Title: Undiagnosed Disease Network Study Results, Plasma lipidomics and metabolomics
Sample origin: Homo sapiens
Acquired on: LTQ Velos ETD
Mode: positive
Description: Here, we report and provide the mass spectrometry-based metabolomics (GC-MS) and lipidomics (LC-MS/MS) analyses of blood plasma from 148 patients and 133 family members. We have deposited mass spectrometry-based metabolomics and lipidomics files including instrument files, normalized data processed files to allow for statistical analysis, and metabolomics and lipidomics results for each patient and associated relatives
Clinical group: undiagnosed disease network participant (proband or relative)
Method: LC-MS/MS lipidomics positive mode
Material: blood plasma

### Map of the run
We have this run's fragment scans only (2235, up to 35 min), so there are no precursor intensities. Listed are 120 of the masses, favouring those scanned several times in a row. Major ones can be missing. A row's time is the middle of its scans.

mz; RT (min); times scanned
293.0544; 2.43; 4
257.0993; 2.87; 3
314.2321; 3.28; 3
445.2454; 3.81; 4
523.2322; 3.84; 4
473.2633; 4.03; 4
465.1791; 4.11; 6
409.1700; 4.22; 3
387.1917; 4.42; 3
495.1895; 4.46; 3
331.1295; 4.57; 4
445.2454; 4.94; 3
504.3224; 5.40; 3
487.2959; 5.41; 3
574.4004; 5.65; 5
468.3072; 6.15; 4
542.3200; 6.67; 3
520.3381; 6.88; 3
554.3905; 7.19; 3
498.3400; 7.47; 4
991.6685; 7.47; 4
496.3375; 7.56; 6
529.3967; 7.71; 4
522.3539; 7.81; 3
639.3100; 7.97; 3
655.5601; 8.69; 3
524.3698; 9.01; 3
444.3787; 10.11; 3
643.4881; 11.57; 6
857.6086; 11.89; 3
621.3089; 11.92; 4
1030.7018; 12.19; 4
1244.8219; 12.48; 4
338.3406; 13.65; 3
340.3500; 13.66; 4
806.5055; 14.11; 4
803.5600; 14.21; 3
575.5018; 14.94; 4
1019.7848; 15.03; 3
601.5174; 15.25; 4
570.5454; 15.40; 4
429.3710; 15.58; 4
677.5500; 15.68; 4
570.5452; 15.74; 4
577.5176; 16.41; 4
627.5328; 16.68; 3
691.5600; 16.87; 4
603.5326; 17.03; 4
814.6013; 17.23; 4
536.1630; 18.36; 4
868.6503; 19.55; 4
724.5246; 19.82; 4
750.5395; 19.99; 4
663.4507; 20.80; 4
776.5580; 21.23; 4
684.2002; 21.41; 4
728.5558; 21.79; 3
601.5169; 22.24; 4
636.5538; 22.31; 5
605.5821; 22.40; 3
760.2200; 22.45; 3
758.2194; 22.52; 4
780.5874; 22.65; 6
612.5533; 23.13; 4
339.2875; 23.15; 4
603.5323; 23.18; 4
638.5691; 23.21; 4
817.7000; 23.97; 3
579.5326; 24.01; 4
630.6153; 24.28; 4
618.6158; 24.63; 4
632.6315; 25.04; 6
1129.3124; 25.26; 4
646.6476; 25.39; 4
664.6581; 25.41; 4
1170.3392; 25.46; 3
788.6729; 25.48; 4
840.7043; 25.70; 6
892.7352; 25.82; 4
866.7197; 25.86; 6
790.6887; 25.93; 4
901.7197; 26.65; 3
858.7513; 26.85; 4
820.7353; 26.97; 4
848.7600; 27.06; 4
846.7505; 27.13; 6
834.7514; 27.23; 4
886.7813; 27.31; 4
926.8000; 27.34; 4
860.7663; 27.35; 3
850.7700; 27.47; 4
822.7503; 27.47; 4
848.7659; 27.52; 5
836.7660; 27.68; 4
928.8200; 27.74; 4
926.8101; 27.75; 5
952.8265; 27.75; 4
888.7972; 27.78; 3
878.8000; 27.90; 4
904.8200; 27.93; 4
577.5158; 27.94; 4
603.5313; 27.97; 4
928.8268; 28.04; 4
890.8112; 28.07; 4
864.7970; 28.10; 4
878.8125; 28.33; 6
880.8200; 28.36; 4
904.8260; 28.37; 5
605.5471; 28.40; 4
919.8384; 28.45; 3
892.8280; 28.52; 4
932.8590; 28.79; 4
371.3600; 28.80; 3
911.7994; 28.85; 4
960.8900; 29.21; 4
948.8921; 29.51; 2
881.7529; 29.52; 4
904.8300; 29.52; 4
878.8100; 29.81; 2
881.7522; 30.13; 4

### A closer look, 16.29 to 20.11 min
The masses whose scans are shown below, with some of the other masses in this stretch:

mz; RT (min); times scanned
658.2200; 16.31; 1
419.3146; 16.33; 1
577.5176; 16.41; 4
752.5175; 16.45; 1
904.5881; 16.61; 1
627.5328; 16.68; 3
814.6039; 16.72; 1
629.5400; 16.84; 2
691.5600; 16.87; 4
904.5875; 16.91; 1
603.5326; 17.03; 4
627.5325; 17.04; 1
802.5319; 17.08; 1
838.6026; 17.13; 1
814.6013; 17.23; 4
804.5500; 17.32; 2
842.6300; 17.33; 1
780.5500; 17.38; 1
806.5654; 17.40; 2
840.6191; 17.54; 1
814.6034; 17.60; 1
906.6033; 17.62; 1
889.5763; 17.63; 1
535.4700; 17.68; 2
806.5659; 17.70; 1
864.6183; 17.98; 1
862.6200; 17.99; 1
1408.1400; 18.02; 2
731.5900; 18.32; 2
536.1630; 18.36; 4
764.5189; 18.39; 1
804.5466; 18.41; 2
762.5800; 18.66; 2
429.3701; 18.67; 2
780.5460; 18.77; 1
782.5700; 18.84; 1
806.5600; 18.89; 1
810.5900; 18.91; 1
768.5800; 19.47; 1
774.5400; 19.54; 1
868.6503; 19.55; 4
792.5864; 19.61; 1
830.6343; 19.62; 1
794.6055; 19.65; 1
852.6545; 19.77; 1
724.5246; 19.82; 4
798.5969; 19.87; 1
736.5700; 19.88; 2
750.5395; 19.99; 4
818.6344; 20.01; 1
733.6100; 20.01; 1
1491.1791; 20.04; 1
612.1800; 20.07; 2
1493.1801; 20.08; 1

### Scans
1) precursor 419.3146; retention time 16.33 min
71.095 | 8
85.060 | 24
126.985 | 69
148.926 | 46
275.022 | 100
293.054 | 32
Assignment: Best ion formula, uncertain: C26H43O4+. A better scan would help confirm this. Some main peaks are unassigned, so the spectrum may be mixed.

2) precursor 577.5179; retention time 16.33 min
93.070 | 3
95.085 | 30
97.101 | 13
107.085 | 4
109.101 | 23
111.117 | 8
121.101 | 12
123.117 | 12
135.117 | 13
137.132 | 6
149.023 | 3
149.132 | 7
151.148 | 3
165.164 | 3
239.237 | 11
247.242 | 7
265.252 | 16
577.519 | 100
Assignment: Composition C37H69O4+; not identified further. (p = 1.00). Class: Glycerolipids.
Annotated peaks: 93.070 C7H9+; 95.085 C7H11+; 97.101 C7H13+; 107.085 C8H11+; 109.101 C8H13+; 111.117 C8H15+; 121.101 C9H13+; 123.117 C9H15+; 135.117 C10H15+; 137.132 C10H17+; 149.132 C11H17+; 151.148 C11H19+; 165.164 C12H21+; 239.237 C16H31O+; 247.242 C18H31+; 265.252 C18H33O+; 577.519 C37H69O4+ precursor

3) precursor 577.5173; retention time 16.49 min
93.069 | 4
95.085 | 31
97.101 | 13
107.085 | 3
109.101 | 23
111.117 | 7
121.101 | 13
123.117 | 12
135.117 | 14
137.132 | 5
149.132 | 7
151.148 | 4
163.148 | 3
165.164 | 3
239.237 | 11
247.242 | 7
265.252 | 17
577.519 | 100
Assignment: Composition C37H69O4+; not identified further. (p = 1.00). Class: Glycerolipids.
Annotated peaks: 93.069 C7H9+; 95.085 C7H11+; 97.101 C7H13+; 107.085 C8H11+; 109.101 C8H13+; 111.117 C8H15+; 121.101 C9H13+; 123.117 C9H15+; 135.117 C10H15+; 137.132 C10H17+; 149.132 C11H17+; 151.148 C11H19+; 163.148 C12H19+; 165.164 C12H21+; 239.237 C16H31O+; 247.242 C18H31+; 265.252 C18H33O+; 577.519 C37H69O4+ precursor

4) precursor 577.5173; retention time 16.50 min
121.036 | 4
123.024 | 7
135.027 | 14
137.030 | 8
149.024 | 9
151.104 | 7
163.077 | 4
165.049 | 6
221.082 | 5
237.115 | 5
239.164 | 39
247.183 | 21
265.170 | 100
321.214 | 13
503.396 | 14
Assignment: Composition C37H69O4+; not identified further. A better scan would help confirm this.

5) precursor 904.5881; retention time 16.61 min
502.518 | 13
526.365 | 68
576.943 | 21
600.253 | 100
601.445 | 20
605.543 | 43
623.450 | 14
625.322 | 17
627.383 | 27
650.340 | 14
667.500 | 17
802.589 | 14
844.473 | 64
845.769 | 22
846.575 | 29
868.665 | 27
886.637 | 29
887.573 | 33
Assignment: Best ion formula, uncertain: C47H87NO13P+. A better scan would help confirm this.

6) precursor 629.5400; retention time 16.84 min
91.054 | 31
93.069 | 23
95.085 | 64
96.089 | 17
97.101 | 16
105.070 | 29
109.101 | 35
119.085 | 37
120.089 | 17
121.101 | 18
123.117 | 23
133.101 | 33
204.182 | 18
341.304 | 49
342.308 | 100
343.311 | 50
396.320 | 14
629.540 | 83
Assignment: Best ion formula, uncertain: C41H71O4+. What was isolated is the M+2 isotope of that ion. (p = 0.68)

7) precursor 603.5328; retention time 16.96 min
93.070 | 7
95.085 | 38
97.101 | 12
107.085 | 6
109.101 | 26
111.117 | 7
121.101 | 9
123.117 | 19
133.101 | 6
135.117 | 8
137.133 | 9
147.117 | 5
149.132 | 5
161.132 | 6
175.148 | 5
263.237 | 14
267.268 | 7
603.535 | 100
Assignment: Likely formula C39H72O5 ([M+H-H2O]+, ion C39H71O4+). (p = 0.92). Class: Glycerolipids.
Annotated peaks: 93.070 C7H9+; 95.085 C7H11+; 97.101 C7H13+; 107.085 C8H11+; 109.101 C8H13+; 111.117 C8H15+; 121.101 C9H13+; 123.117 C9H15+; 133.101 C10H13+; 135.117 C10H15+; 137.133 C10H17+; 147.117 C11H15+; 149.132 C11H17+; 161.132 C12H17+; 175.148 C13H19+; 263.237 C18H31O+; 267.268 C18H35O+; 603.535 C39H71O4+ precursor

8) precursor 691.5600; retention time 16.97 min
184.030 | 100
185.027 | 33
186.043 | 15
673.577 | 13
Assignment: Reads as inorganic or metal-containing ion. A better scan would help confirm this. (p = 0.68)

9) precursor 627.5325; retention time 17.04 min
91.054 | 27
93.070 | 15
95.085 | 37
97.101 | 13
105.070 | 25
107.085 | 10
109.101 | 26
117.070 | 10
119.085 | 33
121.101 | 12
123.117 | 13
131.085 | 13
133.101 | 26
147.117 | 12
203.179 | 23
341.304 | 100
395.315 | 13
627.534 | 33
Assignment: Best ion formula, uncertain: C41H71O4+.
Annotated peaks: 91.054 C7H7+; 93.070 C7H9+; 95.085 C7H11+; 97.101 C7H13+; 105.070 C8H9+; 107.085 C8H11+; 109.101 C8H13+; 117.070 C9H9+; 119.085 C9H11+; 121.101 C9H13+; 123.117 C9H15+; 131.085 C10H11+; 133.101 C10H13+; 147.117 C11H15+; 203.179 C15H23+; 341.304 C21H41O3+; 395.315 C24H43O4+; 627.534 C41H71O4+ precursor

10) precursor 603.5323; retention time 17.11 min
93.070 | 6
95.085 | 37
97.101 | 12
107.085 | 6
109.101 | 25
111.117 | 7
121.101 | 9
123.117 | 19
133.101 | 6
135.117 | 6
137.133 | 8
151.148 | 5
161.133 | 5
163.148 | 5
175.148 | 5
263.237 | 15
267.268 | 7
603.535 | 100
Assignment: Likely formula C39H72O5 ([M+H-H2O]+, ion C39H71O4+). (p = 0.92). Class: Glycerolipids.
Annotated peaks: 93.070 C7H9+; 95.085 C7H11+; 97.101 C7H13+; 107.085 C8H11+; 109.101 C8H13+; 111.117 C8H15+; 121.101 C9H13+; 123.117 C9H15+; 133.101 C10H13+; 135.117 C10H15+; 137.133 C10H17+; 151.148 C11H19+; 161.133 C12H17+; 163.148 C12H19+; 175.148 C13H19+; 263.237 C18H31O+; 267.268 C18H35O+; 603.535 C39H71O4+ precursor

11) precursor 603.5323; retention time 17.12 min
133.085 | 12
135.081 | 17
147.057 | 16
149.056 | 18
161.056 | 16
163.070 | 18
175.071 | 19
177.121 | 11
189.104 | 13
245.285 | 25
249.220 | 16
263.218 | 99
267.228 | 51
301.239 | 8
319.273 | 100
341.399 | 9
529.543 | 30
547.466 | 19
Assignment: Best ion formula, uncertain: C39H71O4+. A better scan would help confirm this. Some main peaks are unassigned, so the spectrum may be mixed.

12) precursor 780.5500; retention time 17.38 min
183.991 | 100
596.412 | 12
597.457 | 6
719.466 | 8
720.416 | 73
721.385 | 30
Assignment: Best ion formula, uncertain: C44H79NO8P+. A better scan would help confirm this.

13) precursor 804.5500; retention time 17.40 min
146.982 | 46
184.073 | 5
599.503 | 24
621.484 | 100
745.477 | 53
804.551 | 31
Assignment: Likely formula C44H80NO8P ([M+Na]+, ion C44H80NNaO8P+). (p = 0.95). Class: Glycerophospholipids.
Annotated peaks: 146.982 C2H5NaO4P+; 745.477 C41H71NaO8P+ (C3H9N lost); 804.551 C44H80NNaO8P+ precursor

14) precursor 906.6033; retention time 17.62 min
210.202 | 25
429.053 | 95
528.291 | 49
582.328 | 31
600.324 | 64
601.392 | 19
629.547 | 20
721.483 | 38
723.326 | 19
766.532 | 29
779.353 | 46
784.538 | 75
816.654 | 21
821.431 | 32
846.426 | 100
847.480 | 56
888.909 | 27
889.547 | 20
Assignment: Best ion formula, uncertain: C47H89NO13P+. This ion alone may not settle the call.

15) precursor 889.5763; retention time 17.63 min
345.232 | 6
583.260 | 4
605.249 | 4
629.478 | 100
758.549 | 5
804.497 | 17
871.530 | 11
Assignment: A weak lead: PI 38:3, C47H85O13P, [M+H]+. This ion alone may not settle the call. (p = 0.51).
Annotated peaks: 629.478 C39H65O6+

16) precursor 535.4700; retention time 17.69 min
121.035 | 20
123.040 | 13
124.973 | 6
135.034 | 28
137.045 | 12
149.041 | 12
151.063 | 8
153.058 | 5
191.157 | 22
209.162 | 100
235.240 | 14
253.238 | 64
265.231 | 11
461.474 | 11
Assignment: Composition C34H63O4+; not identified further. A better scan would help confirm this. Some main peaks are unassigned, so the spectrum may be mixed.

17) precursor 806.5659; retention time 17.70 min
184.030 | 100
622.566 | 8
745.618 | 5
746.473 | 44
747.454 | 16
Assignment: Likely formula C46H80NO8P ([M+H]+, ion C46H81NO8P+). A better scan would help confirm this. (p = 0.76)

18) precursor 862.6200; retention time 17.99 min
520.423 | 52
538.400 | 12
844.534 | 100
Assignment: Composition C46H88NO13+; not identified further. A better scan would help confirm this. Some main peaks are unassigned, so the spectrum may be mixed.

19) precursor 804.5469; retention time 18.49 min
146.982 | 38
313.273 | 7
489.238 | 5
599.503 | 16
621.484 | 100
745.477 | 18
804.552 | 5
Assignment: Likely formula C44H80NO8P ([M+Na]+, ion C44H80NNaO8P+). (p = 0.95). Class: Glycerophospholipids.
Annotated peaks: 146.982 C2H5NaO4P+; 313.273 C19H37O3+; 489.238 C25H39NaO6P+; 599.503 C39H67O4+; 745.477 C41H71NaO8P+ (C3H9N lost); 804.552 C44H80NNaO8P+ precursor

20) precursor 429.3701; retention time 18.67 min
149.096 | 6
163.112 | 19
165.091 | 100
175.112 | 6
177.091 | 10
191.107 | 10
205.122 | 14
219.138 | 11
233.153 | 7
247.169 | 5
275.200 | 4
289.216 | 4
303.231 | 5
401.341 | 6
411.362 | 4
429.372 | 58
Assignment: Composition C29H49O2+; not identified further. (p = 0.98). Class: Prenol lipids.
Annotated peaks: 149.096 C10H13O+; 163.112 C11H15O+; 165.091 C10H13O2+; 175.112 C12H15O+; 177.091 C11H13O2+; 191.107 C12H15O2+; 205.122 C13H17O2+; 219.138 C14H19O2+; 233.153 C15H21O2+; 247.169 C16H23O2+; 275.200 C18H27O2+; 289.216 C19H29O2+; 303.231 C20H31O2+; 401.341 C27H45O2+ (C2H4 lost); 411.362 C29H47O+ (H2O lost); 429.372 C29H49O2+ precursor

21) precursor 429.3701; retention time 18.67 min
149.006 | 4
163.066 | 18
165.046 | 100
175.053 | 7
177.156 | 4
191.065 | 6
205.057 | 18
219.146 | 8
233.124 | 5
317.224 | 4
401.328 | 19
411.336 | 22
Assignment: Composition C29H49O2+; not identified further. A better scan would help confirm this. Some main peaks are unassigned, so the spectrum may be mixed.

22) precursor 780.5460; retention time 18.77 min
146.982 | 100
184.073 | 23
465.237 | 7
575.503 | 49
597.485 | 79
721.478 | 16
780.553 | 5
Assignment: Likely formula C42H80NO8P ([M+Na]+, ion C42H80NNaO8P+). (p = 0.83). Class: Glycerophospholipids.
Annotated peaks: 146.982 C2H5NaO4P+; 465.237 C23H39NaO6P+; 721.478 C39H71NaO8P+ (C3H9N lost); 780.553 C42H80NNaO8P+ precursor

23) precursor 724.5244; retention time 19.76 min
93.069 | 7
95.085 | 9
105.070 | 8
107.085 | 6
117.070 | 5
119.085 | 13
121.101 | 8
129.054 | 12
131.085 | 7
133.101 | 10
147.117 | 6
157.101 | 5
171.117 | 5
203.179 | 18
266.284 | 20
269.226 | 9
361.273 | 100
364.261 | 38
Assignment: Composition C41H75NO7P+; not identified further. (p = 1.00). Class: Glycerophospholipids.
Annotated peaks: 93.069 C7H9+; 95.085 C7H11+; 105.070 C8H9+; 107.085 C8H11+; 117.070 C9H9+; 119.085 C9H11+; 121.101 C9H13+; 129.054 C6H9O3+; 131.085 C10H11+; 133.101 C10H13+; 147.117 C11H15+; 157.101 C12H13+; 171.117 C13H15+; 203.179 C15H23+; 266.284 C18H36N+; 269.226 C20H29+; 361.273 C23H37O3+; 364.261 C18H39NO4P+

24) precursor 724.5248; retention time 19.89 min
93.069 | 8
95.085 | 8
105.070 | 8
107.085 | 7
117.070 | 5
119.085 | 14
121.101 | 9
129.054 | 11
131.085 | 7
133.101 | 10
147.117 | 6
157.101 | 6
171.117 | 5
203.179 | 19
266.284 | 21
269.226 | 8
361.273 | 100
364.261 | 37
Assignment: Composition C41H75NO7P+; not identified further. (p = 1.00).
Annotated peaks: 93.069 C7H9+; 95.085 C7H11+; 105.070 C8H9+; 107.085 C8H11+; 117.070 C9H9+; 119.085 C9H11+; 121.101 C9H13+; 129.054 C6H9O3+; 131.085 C10H11+; 133.101 C10H13+; 147.117 C11H15+; 157.101 C12H13+; 171.117 C13H15+; 203.179 C15H23+; 266.284 C18H36N+; 269.226 C20H29+; 361.273 C23H37O3+; 364.261 C18H39NO4P+

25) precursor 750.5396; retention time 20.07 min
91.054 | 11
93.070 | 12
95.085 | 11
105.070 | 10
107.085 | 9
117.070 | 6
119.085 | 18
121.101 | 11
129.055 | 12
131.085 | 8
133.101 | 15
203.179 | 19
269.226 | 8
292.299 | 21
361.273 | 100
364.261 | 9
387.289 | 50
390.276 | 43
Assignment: Composition C43H77NO7P+; not identified further. (p = 1.00). Class: Glycerophospholipids.
Annotated peaks: 91.054 C7H7+; 93.070 C7H9+; 95.085 C7H11+; 105.070 C8H9+; 107.085 C8H11+; 117.070 C9H9+; 119.085 C9H11+; 121.101 C9H13+; 129.055 C6H9O3+; 131.085 C10H11+; 133.101 C10H13+; 203.179 C15H23+; 269.226 C20H29+; 292.299 C20H38N+; 361.273 C23H37O3+; 387.289 C25H39O3+

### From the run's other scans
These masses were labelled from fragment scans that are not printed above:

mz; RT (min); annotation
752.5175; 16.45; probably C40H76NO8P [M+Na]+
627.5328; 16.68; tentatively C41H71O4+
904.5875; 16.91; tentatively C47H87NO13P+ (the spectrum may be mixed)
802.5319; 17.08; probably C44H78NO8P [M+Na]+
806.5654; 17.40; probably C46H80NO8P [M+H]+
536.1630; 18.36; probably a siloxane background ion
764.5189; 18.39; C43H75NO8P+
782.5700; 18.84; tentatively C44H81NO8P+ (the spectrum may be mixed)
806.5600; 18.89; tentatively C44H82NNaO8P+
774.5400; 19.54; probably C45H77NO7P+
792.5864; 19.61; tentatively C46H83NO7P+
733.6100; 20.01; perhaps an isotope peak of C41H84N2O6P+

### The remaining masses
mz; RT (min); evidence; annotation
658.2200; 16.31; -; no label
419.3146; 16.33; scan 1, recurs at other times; tentatively C26H43O4+ (the spectrum may be mixed) (perhaps background, or a peak's tail)
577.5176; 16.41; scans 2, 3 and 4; C37H69O4+
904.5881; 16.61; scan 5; tentatively C47H87NO13P+
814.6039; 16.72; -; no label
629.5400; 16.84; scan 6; perhaps an isotope peak of C41H71O4+
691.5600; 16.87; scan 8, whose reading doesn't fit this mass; no label
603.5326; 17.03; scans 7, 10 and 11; probably C39H72O5 [M+H-H2O]+
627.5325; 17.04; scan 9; tentatively C41H71O4+
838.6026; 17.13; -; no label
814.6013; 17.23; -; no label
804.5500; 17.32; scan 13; probably C44H80NO8P [M+Na]+
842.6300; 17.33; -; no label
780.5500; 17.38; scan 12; tentatively C44H79NO8P+
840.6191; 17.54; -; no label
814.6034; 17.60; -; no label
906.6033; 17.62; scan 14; tentatively C47H89NO13P+
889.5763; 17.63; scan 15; tentatively PI 38:3, C47H85O13P [M+H]+
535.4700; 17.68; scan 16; probably C34H63O4+ (the spectrum may be mixed)
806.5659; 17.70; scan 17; probably C46H80NO8P [M+H]+
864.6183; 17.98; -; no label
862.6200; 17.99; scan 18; probably C46H88NO13+ (the spectrum may be mixed)
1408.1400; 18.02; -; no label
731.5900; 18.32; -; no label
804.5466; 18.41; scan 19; probably C44H80NO8P [M+Na]+
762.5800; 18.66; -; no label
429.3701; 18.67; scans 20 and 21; C29H49O2+
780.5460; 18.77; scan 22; probably C42H80NO8P [M+Na]+
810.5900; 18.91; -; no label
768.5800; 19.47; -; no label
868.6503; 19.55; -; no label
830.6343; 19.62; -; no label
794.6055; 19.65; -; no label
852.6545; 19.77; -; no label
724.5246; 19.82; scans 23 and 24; C41H75NO7P+
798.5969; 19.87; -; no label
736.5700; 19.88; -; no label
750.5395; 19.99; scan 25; C43H77NO7P+
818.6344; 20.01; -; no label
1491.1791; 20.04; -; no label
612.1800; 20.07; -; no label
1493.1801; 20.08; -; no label